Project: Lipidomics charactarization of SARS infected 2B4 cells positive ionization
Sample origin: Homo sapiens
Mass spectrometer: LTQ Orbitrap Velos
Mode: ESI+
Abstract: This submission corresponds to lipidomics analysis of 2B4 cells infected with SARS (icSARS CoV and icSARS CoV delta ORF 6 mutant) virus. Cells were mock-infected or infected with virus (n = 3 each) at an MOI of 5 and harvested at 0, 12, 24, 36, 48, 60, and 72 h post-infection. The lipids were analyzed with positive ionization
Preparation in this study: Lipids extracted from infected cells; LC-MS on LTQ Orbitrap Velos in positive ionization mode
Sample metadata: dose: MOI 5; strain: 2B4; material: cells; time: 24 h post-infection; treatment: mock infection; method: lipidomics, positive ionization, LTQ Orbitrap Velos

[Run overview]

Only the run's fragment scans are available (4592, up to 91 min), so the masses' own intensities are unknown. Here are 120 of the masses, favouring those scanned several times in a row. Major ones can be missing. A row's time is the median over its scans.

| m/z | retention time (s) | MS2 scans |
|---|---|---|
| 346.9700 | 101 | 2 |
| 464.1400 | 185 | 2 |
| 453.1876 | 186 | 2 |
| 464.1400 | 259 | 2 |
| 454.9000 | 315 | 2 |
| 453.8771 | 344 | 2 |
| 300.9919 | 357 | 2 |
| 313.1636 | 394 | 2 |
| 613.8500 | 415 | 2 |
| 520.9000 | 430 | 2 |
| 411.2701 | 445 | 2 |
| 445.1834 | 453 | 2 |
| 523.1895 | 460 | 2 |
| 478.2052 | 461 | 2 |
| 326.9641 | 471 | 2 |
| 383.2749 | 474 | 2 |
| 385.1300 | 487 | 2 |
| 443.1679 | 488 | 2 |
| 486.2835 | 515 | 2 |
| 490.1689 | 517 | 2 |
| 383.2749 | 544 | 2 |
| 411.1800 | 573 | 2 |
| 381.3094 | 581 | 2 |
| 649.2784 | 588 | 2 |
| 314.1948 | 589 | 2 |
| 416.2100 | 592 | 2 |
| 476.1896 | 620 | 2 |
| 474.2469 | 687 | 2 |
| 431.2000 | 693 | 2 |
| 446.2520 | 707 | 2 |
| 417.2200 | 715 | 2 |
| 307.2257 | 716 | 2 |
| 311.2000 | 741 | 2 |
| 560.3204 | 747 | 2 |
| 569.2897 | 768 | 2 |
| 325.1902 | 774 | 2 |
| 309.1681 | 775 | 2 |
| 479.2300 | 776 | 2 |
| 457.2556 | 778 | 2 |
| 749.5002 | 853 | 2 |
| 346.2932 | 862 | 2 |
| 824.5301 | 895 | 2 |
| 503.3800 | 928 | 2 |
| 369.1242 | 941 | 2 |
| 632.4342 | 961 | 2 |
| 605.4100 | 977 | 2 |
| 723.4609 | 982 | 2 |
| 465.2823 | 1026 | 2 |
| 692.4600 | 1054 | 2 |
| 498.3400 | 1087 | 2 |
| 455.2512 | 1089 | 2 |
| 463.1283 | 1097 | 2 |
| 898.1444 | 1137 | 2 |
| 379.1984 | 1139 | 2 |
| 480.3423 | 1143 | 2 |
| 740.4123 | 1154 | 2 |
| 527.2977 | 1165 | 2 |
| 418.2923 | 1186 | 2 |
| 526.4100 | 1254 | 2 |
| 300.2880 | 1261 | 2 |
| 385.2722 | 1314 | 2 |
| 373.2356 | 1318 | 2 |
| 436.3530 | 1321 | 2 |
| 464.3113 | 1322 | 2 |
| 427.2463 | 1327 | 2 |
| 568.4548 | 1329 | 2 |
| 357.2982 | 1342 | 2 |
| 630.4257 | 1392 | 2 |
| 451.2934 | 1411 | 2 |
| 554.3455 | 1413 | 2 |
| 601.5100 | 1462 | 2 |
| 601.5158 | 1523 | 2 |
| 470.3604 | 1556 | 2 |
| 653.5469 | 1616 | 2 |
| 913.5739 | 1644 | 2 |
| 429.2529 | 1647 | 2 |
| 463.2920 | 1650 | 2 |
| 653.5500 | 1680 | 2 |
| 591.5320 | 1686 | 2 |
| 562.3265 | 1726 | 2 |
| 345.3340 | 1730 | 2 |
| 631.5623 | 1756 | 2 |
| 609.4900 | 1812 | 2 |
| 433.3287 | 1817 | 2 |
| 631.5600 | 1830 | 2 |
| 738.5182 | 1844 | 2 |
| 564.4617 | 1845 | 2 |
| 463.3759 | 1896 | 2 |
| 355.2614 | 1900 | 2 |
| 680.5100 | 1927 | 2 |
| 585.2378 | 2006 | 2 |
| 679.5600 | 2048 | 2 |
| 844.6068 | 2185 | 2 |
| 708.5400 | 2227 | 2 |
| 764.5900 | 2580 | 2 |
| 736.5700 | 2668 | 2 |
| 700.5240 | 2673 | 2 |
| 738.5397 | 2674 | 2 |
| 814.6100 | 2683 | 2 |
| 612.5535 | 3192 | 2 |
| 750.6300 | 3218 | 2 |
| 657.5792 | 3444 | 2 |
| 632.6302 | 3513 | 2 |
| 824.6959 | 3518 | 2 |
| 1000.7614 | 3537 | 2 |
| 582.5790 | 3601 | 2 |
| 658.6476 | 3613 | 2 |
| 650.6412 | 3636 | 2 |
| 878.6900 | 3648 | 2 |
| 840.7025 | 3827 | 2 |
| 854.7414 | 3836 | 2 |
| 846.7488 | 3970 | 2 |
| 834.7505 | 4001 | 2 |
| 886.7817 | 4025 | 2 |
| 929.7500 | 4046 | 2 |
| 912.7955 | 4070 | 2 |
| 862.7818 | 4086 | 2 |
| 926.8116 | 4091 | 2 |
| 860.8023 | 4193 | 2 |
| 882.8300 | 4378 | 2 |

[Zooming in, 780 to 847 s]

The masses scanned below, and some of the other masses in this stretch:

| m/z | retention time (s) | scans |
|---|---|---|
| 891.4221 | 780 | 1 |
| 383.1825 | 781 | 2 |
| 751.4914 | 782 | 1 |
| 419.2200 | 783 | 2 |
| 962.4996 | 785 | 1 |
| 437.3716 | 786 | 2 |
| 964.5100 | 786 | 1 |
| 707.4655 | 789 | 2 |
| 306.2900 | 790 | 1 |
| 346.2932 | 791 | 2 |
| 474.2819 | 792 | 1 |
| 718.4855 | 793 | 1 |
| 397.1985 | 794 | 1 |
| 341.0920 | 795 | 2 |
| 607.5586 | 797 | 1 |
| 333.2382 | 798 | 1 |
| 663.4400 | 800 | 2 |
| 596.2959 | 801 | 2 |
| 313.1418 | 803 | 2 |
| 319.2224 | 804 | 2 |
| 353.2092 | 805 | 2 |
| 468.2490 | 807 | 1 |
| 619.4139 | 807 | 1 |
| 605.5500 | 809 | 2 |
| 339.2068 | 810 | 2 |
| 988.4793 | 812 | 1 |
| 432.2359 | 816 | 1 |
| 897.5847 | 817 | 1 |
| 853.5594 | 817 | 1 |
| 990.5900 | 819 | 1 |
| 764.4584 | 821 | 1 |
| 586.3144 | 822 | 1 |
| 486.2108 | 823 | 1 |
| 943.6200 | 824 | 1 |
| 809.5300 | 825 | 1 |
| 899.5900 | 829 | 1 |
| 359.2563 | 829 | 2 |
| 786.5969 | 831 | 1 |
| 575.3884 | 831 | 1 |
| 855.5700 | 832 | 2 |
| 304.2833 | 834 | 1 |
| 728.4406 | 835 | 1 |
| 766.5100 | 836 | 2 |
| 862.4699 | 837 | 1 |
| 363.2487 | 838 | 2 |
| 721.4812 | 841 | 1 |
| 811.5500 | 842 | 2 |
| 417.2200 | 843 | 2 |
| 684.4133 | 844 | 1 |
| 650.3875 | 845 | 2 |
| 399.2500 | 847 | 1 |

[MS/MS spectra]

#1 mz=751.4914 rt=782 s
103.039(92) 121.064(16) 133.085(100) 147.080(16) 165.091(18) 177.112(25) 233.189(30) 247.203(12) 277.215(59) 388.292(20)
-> Low-mass fragments fit 133.085 C6H13O3+, 121.064 C8H9O+, 103.039 C4H7O3+. Commonly read as 133.085 (polyethylene glycol unit), though other structures fit. No confident formula. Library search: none.

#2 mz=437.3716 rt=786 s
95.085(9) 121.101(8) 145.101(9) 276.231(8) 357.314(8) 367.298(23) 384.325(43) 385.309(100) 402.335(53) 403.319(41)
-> Tentative composition C26H49N2O3+. A better scan would help confirm this.

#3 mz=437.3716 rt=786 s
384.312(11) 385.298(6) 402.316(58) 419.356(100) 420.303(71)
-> Tentative composition C26H49N2O3+. A better scan would help confirm this. Much of the strong signal is not assigned to this ion.

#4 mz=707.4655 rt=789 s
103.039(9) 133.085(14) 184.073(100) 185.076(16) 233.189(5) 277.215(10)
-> Low-mass fragments fit 133.085 C6H13O3+, 103.039 C4H7O3+. No confident formula. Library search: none.

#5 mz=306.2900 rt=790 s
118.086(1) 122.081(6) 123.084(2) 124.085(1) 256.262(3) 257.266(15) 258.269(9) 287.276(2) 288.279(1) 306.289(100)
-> No confident formula. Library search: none.

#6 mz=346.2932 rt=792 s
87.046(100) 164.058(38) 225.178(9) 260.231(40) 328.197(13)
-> The ion is C19H40NO4+. A better scan would help confirm this. Much of the strong signal is not assigned to this ion.

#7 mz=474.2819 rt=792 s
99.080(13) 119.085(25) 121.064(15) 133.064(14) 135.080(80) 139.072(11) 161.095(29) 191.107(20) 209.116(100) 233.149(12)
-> Likely formula C27H36O6 ([M+NH4]+, ion C27H40NO6+). Likely class: Benzene and substituted derivatives.
Assigned peaks:
  209.116 C12H17O3+
  191.107 C12H15O2+
  161.095 C11H13O+
  135.080 C9H11O+
  133.064 C9H9O+
  121.064 C8H9O+
  119.085 C9H11+
  99.080 C6H11O+

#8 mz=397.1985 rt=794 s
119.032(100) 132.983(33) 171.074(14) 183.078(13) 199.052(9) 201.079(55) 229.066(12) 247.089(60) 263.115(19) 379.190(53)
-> Tentative composition C24H29O5+. A better scan would help confirm this. Much of the strong signal is not assigned to this ion.

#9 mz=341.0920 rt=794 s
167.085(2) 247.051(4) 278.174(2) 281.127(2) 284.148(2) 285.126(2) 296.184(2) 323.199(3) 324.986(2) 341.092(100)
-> No confident formula. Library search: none.

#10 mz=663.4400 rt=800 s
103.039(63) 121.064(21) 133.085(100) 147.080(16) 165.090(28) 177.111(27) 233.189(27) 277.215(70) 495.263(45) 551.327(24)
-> Low-mass fragments fit 133.085 C6H13O3+, 103.039 C4H7O3+. Commonly read as 133.085 (polyethylene glycol unit), though other structures fit. No confident formula. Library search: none.

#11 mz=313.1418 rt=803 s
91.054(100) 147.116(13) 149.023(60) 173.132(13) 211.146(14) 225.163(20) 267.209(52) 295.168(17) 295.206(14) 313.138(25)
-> Likely Benzyl butyl phthalate, CCCCOC(=O)c1ccccc1C(=O)OCc1ccccc1 or a close isomer (C19H20O4, [M+H]+). Likely class: Benzene and substituted derivatives.
Assigned peaks:
  225.163 C17H21+
  173.132 C13H17+
  149.023 C8H5O3+
  147.116 C11H15+
  91.054 C7H7+

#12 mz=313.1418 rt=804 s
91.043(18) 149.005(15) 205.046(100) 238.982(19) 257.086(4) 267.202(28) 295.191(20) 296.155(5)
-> The ion is C19H21O4+. A better scan would help confirm this. Much of the strong signal is not assigned to this ion.

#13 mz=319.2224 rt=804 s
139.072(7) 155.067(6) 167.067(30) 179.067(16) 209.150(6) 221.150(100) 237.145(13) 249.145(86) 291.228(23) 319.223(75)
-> Precursor loses CO to 291.228. Formula candidates: C18H32NaO3+, score 0.18. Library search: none.

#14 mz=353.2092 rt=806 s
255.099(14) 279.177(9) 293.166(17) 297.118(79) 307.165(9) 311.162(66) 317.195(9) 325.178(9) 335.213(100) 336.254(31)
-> Tentative composition C23H29O3+. A better scan would help confirm this. Much of the strong signal is not assigned to this ion.

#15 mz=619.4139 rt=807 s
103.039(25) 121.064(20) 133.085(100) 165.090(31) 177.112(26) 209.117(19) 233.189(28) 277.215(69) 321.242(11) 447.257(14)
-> Tentative composition C34H60NaO8+. The call may need more than this one scan.
Assigned peaks:
  321.242 C20H33O3+
  277.215 C18H29O2+
  233.189 C16H25O+
  209.117 C12H17O3+
  165.090 C10H13O2+
  121.064 C8H9O+
  103.039 C4H7O3+

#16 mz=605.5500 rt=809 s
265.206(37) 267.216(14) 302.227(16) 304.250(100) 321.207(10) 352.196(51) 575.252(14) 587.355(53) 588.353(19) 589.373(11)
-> The ion is C39H73O4+. A better scan would help confirm this. Much of the strong signal is not assigned to this ion.

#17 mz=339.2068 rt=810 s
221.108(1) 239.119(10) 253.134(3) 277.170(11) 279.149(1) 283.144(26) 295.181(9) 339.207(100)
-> Precursor loses C4H8 to 283.144. Formula candidates: C19H32O3P+, score 0.36; C20H32ClO2+, score 0.16. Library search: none.

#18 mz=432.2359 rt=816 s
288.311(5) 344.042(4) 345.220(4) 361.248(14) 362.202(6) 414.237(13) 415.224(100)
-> Tentative composition C24H34NO6+. A better scan would help confirm this. Much of the strong signal is not assigned to this ion.

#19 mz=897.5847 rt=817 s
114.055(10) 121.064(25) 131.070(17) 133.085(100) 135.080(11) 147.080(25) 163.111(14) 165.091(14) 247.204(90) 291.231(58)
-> Low-mass fragments fit 163.111 C11H15O+, 135.080 C9H11O+, 133.085 C6H13O3+, 131.070 C6H11O3+, 121.064 C8H9O+, 114.055 C5H8NO2+. Commonly read as 133.085 (polyethylene glycol unit), though other structures fit. No confident formula. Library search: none.

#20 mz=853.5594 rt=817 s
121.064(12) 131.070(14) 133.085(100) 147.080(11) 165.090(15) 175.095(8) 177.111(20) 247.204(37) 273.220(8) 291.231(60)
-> Low-mass fragments fit 133.085 C6H13O3+, 131.070 C6H11O3+, 121.064 C8H9O+. Commonly read as 133.085 (polyethylene glycol unit), though other structures fit. No confident formula. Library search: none.

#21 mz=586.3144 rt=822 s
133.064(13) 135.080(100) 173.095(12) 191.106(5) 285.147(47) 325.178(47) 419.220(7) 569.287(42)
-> Tentatively CC(C)(c1ccc(O)cc1)c1ccc(OCC(O)COc2ccc(C(C)(C)c3ccc(OCC4CO4)cc3)cc2)cc1 or a related isomer (C36H40O6, [M+NH4]+). Likely class: Benzene and substituted derivatives.
Assigned peaks:
  569.287 C36H41O6+
  419.220 C27H31O4+
  325.178 C21H25O3+
  285.147 C18H21O3+
  191.106 C12H15O2+
  173.095 C12H13O+
  135.080 C9H11O+
  133.064 C9H9O+
Candidates for C36H40O6 [M+NH4]+, with the chance of each:
  CC(C)(c1ccc(O)cc1)c1ccc(OCC(O)COc2ccc(C(C)(C)c3ccc(OCC4CO4)cc3)cc2)cc1 0.22
  CC1(C)c2ccc(cc2)OCC(O)COc2ccc(cc2)C(C)(C)c2ccc(cc2)OCC(O)COc2ccc1cc2 0.22
  none of these 0.56

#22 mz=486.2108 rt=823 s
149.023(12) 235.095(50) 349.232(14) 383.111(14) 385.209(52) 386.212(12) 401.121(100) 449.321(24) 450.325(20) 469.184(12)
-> Tentative composition C26H32NO8+. A better scan would help confirm this.
Assigned peaks:
  469.184 C26H29O8+
  401.121 C21H21O8+
  383.111 C21H19O7+
  235.095 C13H15O4+
  149.023 C8H5O3+

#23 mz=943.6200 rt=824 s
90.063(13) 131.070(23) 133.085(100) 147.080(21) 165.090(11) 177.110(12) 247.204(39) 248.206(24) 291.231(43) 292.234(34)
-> Low-mass fragments fit 133.085 C6H13O3+, 131.070 C6H11O3+. Commonly read as 133.085 (polyethylene glycol unit), though other structures fit. No confident formula. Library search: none.

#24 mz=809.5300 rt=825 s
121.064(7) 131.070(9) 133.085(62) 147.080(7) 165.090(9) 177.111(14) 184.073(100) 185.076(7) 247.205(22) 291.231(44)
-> Low-mass fragments fit 133.085 C6H13O3+, 131.070 C6H11O3+, 121.064 C8H9O+. Commonly read as 133.085 (polyethylene glycol unit), though other structures fit. No confident formula. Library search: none.

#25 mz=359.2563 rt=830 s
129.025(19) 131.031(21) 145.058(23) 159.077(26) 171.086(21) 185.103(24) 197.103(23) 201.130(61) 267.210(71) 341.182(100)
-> Tentative composition C23H35O3+. Much of the strong signal is not assigned to this ion.

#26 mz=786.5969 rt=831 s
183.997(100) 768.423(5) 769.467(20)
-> Tentative composition C44H85NO8P+. Much of the strong signal is not assigned to this ion.

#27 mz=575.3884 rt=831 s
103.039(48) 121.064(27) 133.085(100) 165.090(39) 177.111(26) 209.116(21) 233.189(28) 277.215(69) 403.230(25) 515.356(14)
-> Low-mass fragments fit 133.085 C6H13O3+, 121.064 C8H9O+, 103.039 C4H7O3+. Commonly read as 133.085 (polyethylene glycol unit), though other structures fit. Formula candidates: C29H55N2O9+, score 0.21. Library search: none.

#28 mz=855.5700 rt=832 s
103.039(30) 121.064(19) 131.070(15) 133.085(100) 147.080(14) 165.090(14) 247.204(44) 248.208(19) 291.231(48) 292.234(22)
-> Low-mass fragments fit 133.085 C6H13O3+, 131.070 C6H11O3+, 121.064 C8H9O+, 103.039 C4H7O3+. Commonly read as 133.085 (polyethylene glycol unit), though other structures fit. No confident formula. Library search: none.

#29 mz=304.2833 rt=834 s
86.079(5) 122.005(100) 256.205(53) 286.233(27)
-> The ion is C17H38NO3+. A better scan would help confirm this. Much of the strong signal is not assigned to this ion.

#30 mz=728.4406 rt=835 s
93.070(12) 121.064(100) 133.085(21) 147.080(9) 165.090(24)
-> [M+NH4]+ of C34H62O15; best candidate, uncertain: OCCOCCOCCOCCOCCOCCOCCOCCOCCOCCOCCOCCOCCOCCOc1ccccc1. Likely class: Phenol ethers.
Assigned peaks:
  165.090 C10H13O2+
  147.080 C10H11O+
  133.085 C6H13O3+
  121.064 C8H9O+
  93.070 C7H9+
Candidates for C34H62O15 [M+NH4]+, with the chance of each:
  OCCOCCOCCOCCOCCOCCOCCOCCOCCOCCOCCOCCOCCOCCOc1ccccc1 0.61
  none of these 0.39

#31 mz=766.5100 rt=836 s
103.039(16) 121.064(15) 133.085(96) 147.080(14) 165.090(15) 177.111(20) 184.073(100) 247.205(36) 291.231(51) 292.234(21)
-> Low-mass fragments fit 133.085 C6H13O3+, 121.064 C8H9O+, 103.039 C4H7O3+. Commonly read as 133.085 (polyethylene glycol unit), though other structures fit. No confident formula. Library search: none.

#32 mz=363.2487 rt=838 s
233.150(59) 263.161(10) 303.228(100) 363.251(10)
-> Precursor loses C2H4O2 to 303.228. Formula candidates: C20H36NaO4+, score 0.23; C20H34F3O2+, score 0.18. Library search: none.

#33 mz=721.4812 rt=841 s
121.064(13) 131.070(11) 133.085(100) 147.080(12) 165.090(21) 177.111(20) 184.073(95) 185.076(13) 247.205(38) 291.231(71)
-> Low-mass fragments fit 133.085 C6H13O3+, 131.070 C6H11O3+, 121.064 C8H9O+. Commonly read as 133.085 (polyethylene glycol unit), though other structures fit. No confident formula. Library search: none.

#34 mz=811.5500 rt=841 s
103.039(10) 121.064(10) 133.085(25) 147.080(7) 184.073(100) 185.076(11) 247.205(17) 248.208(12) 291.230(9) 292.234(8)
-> Low-mass fragments fit 133.085 C6H13O3+, 121.064 C8H9O+, 103.039 C4H7O3+. Commonly read as 133.085 (polyethylene glycol unit), though other structures fit. No confident formula. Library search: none.

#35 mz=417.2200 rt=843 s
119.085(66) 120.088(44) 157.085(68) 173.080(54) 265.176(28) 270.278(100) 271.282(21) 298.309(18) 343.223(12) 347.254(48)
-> Low-mass fragments fit 157.085 C8H13O3+, 119.085 C9H11+. No confident formula. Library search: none.

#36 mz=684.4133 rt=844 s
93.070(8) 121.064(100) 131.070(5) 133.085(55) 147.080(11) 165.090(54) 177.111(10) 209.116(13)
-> [M+NH4]+ of C32H58O14; best candidate, uncertain: OCCOCCOCCOCCOCCOCCOCCOCCOCCOCCOCCOCCOCCOc1ccccc1. Likely class: Phenol ethers.
Assigned peaks:
  209.116 C12H17O3+
  177.111 C8H17O4+
  165.090 C10H13O2+
  147.080 C10H11O+
  133.085 C6H13O3+
  131.070 C6H11O3+
  121.064 C8H9O+
  93.070 C7H9+
Candidates for C32H58O14 [M+NH4]+, with the chance of each:
  OCCOCCOCCOCCOCCOCCOCCOCCOCCOCCOCCOCCOCCOc1ccccc1 0.58
  none of these 0.42

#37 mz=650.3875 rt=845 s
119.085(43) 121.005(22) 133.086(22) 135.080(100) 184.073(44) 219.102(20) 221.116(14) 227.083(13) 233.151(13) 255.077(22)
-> Low-mass fragments fit 135.080 C9H11O+, 133.086 C6H13O3+, 119.085 C9H11+. Commonly read as 133.086 (polyethylene glycol unit), though other structures fit. No confident formula. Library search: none.

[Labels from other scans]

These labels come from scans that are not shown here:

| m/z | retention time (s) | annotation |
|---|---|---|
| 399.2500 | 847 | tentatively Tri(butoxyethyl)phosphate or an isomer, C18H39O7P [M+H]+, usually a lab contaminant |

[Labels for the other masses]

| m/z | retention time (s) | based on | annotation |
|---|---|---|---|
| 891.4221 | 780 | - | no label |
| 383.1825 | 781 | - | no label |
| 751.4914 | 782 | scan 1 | no label |
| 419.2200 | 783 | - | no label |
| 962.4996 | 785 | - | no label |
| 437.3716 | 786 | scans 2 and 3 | tentatively C26H49N2O3+ |
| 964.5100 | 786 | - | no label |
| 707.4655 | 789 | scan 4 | no label |
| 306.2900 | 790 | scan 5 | no label |
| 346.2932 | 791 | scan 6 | probably C19H40NO4+ (the spectrum may be mixed) |
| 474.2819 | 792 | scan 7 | probably C27H36O6 [M+NH4]+ |
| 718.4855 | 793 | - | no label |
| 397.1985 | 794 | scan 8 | tentatively C24H29O5+ (the spectrum may be mixed) |
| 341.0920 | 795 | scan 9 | no label |
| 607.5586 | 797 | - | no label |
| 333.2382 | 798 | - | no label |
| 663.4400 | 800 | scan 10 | no label |
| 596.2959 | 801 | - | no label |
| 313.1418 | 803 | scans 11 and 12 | likely Benzyl butyl phthalate or an isomer, C19H20O4 [M+H]+, usually a lab contaminant |
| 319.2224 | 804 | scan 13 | no label |
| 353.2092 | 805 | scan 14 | tentatively C23H29O3+ (the spectrum may be mixed) |
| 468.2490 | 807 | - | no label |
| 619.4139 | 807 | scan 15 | tentatively C34H60NaO8+ |
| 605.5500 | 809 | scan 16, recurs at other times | probably C39H73O4+ (the spectrum may be mixed) (perhaps background, or a peak's tail) |
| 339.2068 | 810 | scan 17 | no label |
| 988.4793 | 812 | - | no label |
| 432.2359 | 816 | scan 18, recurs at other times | tentatively C24H34NO6+ (the spectrum may be mixed) (perhaps background, or a peak's tail) |
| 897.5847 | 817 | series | likely a PEG-type polymer or detergent, one of a series with steps of C2H4O |
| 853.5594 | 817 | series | likely a PEG-type polymer or detergent, one of a series with steps of C2H4O |
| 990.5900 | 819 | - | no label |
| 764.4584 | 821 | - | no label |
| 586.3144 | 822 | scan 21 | tentatively CC(C)(c1ccc(O)cc1)c1ccc(OCC(O)COc2ccc(C(C)(C)c3ccc(OCC4CO4)cc3)cc2)cc1 or an isomer, C36H40O6 [M+NH4]+, usually a lab contaminant |
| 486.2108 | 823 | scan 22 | tentatively C26H32NO8+ |
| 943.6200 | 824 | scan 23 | no label |
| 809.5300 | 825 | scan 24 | no label |
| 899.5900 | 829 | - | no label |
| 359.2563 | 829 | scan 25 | tentatively C23H35O3+ (the spectrum may be mixed) |
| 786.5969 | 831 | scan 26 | tentatively C44H85NO8P+ (the spectrum may be mixed) |
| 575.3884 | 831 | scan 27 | no label |
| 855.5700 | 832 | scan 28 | no label |
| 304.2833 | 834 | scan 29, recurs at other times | probably C17H38NO3+ (the spectrum may be mixed) (perhaps background, or a peak's tail) |
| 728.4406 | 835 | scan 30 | tentatively OCCOCCOCCOCCOCCOCCOCCOCCOCCOCCOCCOCCOCCOCCOc1ccccc1, C34H62O15 [M+NH4]+, usually a lab contaminant |
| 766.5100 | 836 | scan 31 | no label |
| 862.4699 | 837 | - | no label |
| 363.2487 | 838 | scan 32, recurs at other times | no label (perhaps background, or a peak's tail) |
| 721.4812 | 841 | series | likely a PEG-type polymer or detergent, one of a series with steps of C2H4O |
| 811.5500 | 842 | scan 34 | no label |
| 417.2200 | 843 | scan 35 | no label |
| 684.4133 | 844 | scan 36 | tentatively OCCOCCOCCOCCOCCOCCOCCOCCOCCOCCOCCOCCOCCOc1ccccc1, C32H58O14 [M+NH4]+, usually a lab contaminant |
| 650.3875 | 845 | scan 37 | no label |